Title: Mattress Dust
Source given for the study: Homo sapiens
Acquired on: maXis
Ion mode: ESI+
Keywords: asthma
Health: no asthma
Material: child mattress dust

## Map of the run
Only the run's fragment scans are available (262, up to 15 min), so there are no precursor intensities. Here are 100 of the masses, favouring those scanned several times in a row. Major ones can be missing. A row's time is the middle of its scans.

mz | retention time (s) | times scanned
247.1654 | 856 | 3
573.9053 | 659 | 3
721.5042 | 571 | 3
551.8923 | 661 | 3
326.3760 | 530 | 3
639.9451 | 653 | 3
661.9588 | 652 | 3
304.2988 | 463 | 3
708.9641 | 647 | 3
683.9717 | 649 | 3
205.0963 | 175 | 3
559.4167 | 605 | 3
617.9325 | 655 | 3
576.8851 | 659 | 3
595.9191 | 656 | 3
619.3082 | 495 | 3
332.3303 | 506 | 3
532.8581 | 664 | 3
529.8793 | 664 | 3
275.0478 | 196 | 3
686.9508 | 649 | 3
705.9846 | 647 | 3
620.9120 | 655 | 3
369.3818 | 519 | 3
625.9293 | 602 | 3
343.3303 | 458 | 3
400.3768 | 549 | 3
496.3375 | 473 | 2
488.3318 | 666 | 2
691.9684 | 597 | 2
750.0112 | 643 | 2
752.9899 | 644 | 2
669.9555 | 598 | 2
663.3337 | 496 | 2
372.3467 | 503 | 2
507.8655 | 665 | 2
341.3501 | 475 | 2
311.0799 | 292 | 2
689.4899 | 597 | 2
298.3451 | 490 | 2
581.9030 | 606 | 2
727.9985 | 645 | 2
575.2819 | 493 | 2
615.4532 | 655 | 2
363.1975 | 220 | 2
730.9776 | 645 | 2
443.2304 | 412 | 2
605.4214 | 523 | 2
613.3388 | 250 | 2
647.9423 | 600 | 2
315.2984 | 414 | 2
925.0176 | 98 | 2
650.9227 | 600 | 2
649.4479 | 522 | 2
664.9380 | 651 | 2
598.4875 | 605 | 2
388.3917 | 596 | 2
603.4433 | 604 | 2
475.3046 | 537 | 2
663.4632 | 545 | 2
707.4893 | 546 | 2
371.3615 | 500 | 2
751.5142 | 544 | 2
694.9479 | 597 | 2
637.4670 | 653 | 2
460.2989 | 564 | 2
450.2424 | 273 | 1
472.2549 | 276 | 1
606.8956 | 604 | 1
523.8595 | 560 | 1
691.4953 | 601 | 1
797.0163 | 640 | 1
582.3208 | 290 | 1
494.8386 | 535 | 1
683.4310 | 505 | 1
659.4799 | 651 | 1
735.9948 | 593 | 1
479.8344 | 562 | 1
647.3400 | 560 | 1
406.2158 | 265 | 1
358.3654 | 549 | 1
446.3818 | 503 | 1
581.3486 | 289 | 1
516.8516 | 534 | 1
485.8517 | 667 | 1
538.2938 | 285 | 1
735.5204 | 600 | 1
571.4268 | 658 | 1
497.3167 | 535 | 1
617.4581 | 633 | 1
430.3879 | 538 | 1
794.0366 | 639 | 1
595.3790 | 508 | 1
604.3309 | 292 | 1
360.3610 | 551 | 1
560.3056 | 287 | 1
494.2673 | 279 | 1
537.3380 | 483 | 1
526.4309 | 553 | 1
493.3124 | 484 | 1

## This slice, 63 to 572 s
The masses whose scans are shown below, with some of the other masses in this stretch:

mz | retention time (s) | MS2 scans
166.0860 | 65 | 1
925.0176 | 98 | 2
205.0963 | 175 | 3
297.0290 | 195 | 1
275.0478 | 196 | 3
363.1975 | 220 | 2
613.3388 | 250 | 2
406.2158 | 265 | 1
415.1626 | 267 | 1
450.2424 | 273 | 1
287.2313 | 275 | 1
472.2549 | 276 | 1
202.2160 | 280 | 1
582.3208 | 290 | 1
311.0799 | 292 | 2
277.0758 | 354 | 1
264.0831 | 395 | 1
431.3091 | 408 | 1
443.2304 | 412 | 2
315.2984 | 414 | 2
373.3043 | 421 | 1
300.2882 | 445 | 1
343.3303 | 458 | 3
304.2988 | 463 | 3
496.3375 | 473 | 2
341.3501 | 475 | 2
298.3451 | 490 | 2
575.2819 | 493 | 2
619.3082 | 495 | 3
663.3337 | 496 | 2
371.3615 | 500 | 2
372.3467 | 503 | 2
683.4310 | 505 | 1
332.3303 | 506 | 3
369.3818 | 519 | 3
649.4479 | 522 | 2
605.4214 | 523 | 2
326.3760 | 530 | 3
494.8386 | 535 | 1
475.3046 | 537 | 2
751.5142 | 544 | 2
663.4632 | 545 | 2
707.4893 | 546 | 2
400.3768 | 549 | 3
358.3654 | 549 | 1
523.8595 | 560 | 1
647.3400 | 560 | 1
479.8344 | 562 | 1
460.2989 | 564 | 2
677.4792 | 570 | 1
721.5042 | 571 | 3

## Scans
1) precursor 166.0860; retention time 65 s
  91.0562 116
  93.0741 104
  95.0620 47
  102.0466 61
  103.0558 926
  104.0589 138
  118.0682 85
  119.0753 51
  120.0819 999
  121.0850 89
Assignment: [M+H]+ of C9H11NO2; a weak lead is Phenylalanine, NC(Cc1ccccc1)C(=O)O or something close to it.
Peak assignments: m/z 120.0819 C8H10N+ loss of CH2O2; m/z 103.0558 C8H7+ loss of CH5NO2
Ranked candidates for C9H11NO2 [M+H]+: Phenylalanine, NC(Cc1ccccc1)C(=O)O 0.36; none of these 0.64

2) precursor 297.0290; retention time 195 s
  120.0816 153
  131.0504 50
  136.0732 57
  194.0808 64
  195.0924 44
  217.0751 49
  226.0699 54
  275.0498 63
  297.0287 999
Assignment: Best ion formula, uncertain: C13H10N2NaO3S+. This scan alone may not settle the call.

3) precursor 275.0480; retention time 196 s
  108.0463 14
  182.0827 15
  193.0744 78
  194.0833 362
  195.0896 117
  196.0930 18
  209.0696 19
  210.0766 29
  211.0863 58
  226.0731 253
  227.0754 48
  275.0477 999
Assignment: [M+H]+ of Ensulizole (C13H10N2O3S); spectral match. O=S(=O)(O)c1ccc2[nH]c(-c3ccccc3)nc2c1. Belongs to Organoheterocyclic compounds / Benzimidazoles.
Peak assignments: m/z 275.0477 C13H11N2O3S+ (precursor); m/z 211.0863 C13H11N2O+ loss of O2S; m/z 193.0744 C13H9N2+ (piece *c1ccc2[nH]c(-c3ccccc3)nc2c1)

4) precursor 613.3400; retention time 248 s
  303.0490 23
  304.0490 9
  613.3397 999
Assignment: The ion is C26H54NaO14+. This ion alone may not settle the call.

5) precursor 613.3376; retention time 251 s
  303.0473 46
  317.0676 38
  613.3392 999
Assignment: [M+Na]+ of C26H54O14; best candidate, uncertain: HO-PEG13-OH, OCCOCCOCCOCCOCCOCCOCCOCCOCCOCCOCCOCCOCCO. Class: Organooxygen compounds. This ion alone may not settle the call.

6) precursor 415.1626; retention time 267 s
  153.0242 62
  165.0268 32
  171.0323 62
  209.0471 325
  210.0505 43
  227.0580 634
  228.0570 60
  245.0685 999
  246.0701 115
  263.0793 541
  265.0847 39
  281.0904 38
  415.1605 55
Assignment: [M+H]+ of C22H23NO7; a weak lead is Noscapine, COc1ccc2c(c1OC)C(=O)OC2C1c2c(cc3c(c2OC)OCO3)CCN1C or something close to it. The selected precursor is its M+1 isotope peak.

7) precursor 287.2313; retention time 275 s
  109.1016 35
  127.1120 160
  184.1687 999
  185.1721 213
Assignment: [M+H]+ of C15H30N2O3, probably carboxymethyl-dimethyl-[3-(octanoylamino)propyl]azanium, CCCCCCCC(=O)NCCC[N+](C)(C)CC(=O)[O-].
Peak assignments: m/z 184.1687 C11H22NO+ (piece *CCCNC(=O)CCCCCCC); m/z 127.1120 C8H15O+ (piece *C(=O)CCCCCCC)
Ranked candidates for C15H30N2O3 [M+H]+: carboxymethyl-dimethyl-[3-(octanoylamino)propyl]azanium, CCCCCCCC(=O)NCCC[N+](C)(C)CC(=O)[O-] 0.82; none of these 0.18

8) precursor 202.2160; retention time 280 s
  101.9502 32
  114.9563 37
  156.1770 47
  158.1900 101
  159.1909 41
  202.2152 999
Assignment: Best ion formula, uncertain: C12H28NO+.

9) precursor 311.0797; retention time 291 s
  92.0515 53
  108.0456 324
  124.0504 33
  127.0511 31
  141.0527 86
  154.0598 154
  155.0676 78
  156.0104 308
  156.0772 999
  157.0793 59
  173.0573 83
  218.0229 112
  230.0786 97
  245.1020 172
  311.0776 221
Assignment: [M+H]+ of C12H14N4O4S, probably Sulfadimethoxine, COc1cc(NS(=O)(=O)c2ccc(N)cc2)nc(OC)n1. Class: Benzene and substituted derivatives.
Peak assignments: m/z 311.0776 C12H15N4O4S+ (precursor); m/z 245.1020 C12H13N4O2+ loss of H2O2S; m/z 218.0229 C6H8N3O4S+ (piece *S(=O)(=O)Nc1cc(OC)nc(OC)n1); m/z 173.0573 C6H9N2O4+ loss of C6H6N2S; m/z 156.0772 C6H10N3O2+ (piece *Nc1cc(OC)nc(OC)n1); m/z 156.0104 C6H6NO2S+ (piece *S(=O)(=O)c1ccc(N)cc1); m/z 154.0598 C6H8N3O2+ (piece *Nc1cc(OC)nc(OC)n1); m/z 108.0456 C6H6NO+; m/z 92.0515 C3H10NS+
Ranked candidates for C12H14N4O4S [M+H]+: Sulfadimethoxine, COc1cc(NS(=O)(=O)c2ccc(N)cc2)nc(OC)n1 0.78; sulphamoprine, COc1cc(OC)nc(NS(=O)(=O)c2ccc(N)cc2)n1 0.09; Sulfadoxine, COc1ncnc(NS(=O)(=O)c2ccc(N)cc2)c1OC 0.05; none of these 0.08

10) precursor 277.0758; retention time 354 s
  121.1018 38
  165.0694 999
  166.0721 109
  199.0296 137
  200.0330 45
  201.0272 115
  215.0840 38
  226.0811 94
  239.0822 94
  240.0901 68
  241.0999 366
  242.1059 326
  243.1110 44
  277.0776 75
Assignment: [M+H-H2O]+ of C19H15ClO, probably (2-Chlorophenyl)diphenylmethanol, OC(c1ccccc1)(c1ccccc1)c1ccccc1Cl. Class: Triphenyl compounds.
Peak assignments: m/z 277.0776 C19H14Cl+ (precursor); m/z 241.0999 C19H13+ loss of HCl; m/z 199.0296 C13H8Cl+ loss of C6H6; m/z 165.0694 C13H9+ loss of C6H5Cl
Ranked candidates for C19H15ClO [M+H-H2O]+: (2-Chlorophenyl)diphenylmethanol, OC(c1ccccc1)(c1ccccc1)c1ccccc1Cl 0.76; none of these 0.24

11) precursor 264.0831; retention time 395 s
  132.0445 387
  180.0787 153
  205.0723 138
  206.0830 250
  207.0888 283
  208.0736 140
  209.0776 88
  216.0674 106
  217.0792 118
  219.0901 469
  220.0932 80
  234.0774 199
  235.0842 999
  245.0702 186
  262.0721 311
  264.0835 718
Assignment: Likely calcium adduct ion: CaC11H18N3S+.

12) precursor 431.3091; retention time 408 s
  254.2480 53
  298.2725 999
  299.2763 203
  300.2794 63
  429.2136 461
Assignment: Ion C22H43N2O6+, likely [M+H]+ of C22H42N2O6; structure open. Class: Carboxylic acids and derivatives.
Peak assignments: m/z 298.2725 C18H36NO2+ loss of C4H7NO4; m/z 254.2480 C16H32NO+ loss of C6H11NO5
Ranked candidates for C22H42N2O6 [M+H]+: CCCCCCCCCCCCCC(=O)N(CCO)CCN(CC(=O)O)CC(=O)O 0.46; CCCCCCCCCCCCCCN(CCN(CC(=O)O)CC(=O)O)CC(=O)O 0.08; none of these 0.46

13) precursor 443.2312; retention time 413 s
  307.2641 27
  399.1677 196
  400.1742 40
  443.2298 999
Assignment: The ion is C28H31N2O3+. Class: Benzopyrans. This scan alone may not settle the call.
Peak assignments: m/z 443.2298 C28H31N2O3+ (precursor); m/z 399.1677 C25H23N2O3+ loss of C3H8

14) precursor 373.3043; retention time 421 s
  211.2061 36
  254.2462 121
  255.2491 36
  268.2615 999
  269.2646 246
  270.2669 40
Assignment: [M+H]+ of C20H40N2O4; probably CCCCCCCCCCCCCC(=O)NCCN(CCO)CC(=O)O or a near isomer. Class: Carboxylic acids and derivatives. This scan alone may not settle the call.
Peak assignments: m/z 268.2615 C17H34NO+ loss of C3H7NO3; m/z 254.2462 C16H32NO+ loss of C4H9NO3

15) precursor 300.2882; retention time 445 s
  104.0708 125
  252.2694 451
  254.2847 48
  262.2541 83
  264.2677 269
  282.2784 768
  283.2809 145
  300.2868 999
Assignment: Best ion formula, uncertain: C18H38NO2+. This scan alone may not settle the call.
Peak assignments: m/z 300.2868 C18H38NO2+ (precursor); m/z 282.2784 C18H36NO+ loss of H2O; m/z 264.2677 C18H34N+ loss of 2 H2O; m/z 254.2847 C17H36N+ loss of CH2O2; m/z 252.2694 C17H34N+ loss of CH4O2; m/z 104.0708 C4H10NO2+ loss of C14H28

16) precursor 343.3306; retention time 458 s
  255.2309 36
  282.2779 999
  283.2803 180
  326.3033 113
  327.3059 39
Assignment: Ion C20H43N2O2+, likely [M+H]+ of C20H42N2O2; structure open.
Peak assignments: m/z 326.3033 C20H40NO2+ loss of NH3; m/z 282.2779 C18H36NO+ loss of C2H7NO

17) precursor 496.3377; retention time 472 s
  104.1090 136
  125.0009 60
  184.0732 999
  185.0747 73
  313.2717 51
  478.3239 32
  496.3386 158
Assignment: The ion is C24H51NO7P+. Class: Glycerophospholipids.
Peak assignments: m/z 496.3386 C24H51NO7P+ (precursor); m/z 313.2717 C19H37O3+ loss of C5H14NO4P; m/z 184.0732 C5H15NO4P+; m/z 125.0009 C2H6O4P+

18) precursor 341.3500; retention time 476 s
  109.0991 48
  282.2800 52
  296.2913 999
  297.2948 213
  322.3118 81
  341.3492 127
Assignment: Best ion formula, uncertain: C21H45N2O+.
Peak assignments: m/z 341.3492 C21H45N2O+ (precursor); m/z 296.2913 C19H38NO+ loss of C2H7N; m/z 282.2800 C18H36NO+ loss of C3H9N
Ranked candidates for C21H44N2O [M+H]+: N-[3-(dimethylamino)propyl]hexadecanamide, CCCCCCCCCCCCCCCC(=O)NCCCN(C)C 0.18; N-[2-(dimethylamino)ethyl]heptadecanamide, CCCCCCCCCCCCCCCCC(=O)NCCN(C)C 0.05; N-[2-(dimethylamino)ethyl]-N-methylhexadecanamide, CCCCCCCCCCCCCCCC(=O)N(C)CCN(C)C 0.04; none of these 0.73

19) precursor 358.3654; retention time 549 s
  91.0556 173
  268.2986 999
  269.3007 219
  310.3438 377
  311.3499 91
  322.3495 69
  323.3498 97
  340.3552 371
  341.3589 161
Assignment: Ion C22H48NO2+, likely [M+H]+ of C22H47NO2; structure open.
Peak assignments: m/z 340.3552 C22H46NO+ loss of H2O; m/z 322.3495 C22H44N+ loss of 2 H2O; m/z 310.3438 C21H44N+ loss of CH4O2; m/z 268.2986 C18H38N+ loss of C4H10O2
Ranked candidates for C22H47NO2 [M+H]+: CCCCCCCCCCCCCCCCCCNC(C)(CO)CO (in silico) 0.10; none of these 0.90

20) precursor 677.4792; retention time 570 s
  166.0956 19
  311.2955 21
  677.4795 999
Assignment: Ion C34H70NaO11+, likely [M+Na]+ of C34H70O11; structure open. Class: Organooxygen compounds. This ion alone may not settle the call.
Peak assignments: m/z 677.4795 C34H70NaO11+ (precursor); m/z 311.2955 C20H39O2+

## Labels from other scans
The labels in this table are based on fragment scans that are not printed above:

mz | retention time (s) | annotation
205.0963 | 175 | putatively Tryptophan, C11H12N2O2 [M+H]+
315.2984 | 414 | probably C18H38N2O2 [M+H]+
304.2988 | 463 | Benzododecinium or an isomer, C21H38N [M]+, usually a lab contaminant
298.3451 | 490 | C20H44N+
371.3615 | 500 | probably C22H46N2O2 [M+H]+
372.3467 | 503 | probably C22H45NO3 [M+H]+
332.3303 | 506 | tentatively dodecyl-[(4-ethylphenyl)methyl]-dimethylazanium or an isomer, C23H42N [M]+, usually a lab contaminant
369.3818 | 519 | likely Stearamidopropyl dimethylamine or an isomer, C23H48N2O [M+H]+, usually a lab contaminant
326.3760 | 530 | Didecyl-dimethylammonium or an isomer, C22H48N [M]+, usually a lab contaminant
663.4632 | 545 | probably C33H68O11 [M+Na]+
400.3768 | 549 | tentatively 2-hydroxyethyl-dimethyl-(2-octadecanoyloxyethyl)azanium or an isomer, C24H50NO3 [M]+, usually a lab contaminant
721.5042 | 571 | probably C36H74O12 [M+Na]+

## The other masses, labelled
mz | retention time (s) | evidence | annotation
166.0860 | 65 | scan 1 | tentatively Phenylalanine or an isomer, C9H11NO2 [M+H]+
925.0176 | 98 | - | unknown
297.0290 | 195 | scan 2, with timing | probably [M+Na]+ of the molecule that gives 275.0478 (putatively Ensulizole), usually a lab contaminant
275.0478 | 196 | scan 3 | putatively Ensulizole, C13H10N2O3S [M+H]+, usually a lab contaminant
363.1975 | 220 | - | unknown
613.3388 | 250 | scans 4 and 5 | tentatively HO-PEG13-OH, C26H54O14 [M+Na]+, usually a lab contaminant
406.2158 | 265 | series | probably an ethoxylated polymer, one of a series with steps of C2H4O
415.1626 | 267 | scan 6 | perhaps an isotope peak of C22H24NO7+
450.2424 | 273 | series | probably an ethoxylated polymer, one of a series with steps of C2H4O
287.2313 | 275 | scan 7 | likely carboxymethyl-dimethyl-[3-(octanoylamino)propyl]azanium, C15H30N2O3 [M+H]+, usually a lab contaminant
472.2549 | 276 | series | probably an ethoxylated polymer, one of a series with steps of C2H4O
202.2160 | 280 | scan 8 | tentatively C12H28NO+
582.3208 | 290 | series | probably an ethoxylated polymer, one of a series with steps of C2H4O
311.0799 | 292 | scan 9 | likely Sulfadimethoxine, C12H14N4O4S [M+H]+, often an added standard
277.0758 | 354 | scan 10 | likely (2-Chlorophenyl)diphenylmethanol, C19H15ClO [M+H-H2O]+
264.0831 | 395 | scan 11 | probably a calcium adduct ion
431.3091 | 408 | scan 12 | probably C22H42N2O6 [M+H]+
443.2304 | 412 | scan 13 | probably C28H31N2O3+
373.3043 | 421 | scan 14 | likely CCCCCCCCCCCCCC(=O)NCCN(CCO)CC(=O)O or an isomer, C20H40N2O4 [M+H]+, usually a lab contaminant
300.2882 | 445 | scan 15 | tentatively C18H38NO2+
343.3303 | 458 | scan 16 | probably C20H42N2O2 [M+H]+
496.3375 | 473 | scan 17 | C24H51NO7P+
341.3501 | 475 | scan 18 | tentatively C21H45N2O+
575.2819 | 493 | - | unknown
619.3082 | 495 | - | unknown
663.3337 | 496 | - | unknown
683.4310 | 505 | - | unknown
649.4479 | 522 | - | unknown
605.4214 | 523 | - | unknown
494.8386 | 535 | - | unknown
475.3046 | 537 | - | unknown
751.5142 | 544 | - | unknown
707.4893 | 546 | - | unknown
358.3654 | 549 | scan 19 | probably C22H47NO2 [M+H]+
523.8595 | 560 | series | probably an ethoxylated polymer, one of a series with steps of C2H4O
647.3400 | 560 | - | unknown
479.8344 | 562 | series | probably an ethoxylated polymer, one of a series with steps of C2H4O
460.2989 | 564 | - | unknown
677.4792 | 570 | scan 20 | probably C34H70O11 [M+Na]+

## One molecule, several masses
- At 196 s, 2 masses probably come from one molecule, putatively Ensulizole (C13H10N2O3S), usually a lab contaminant: 275.0478 [M+H]+ and 297.0290 [M+Na]+.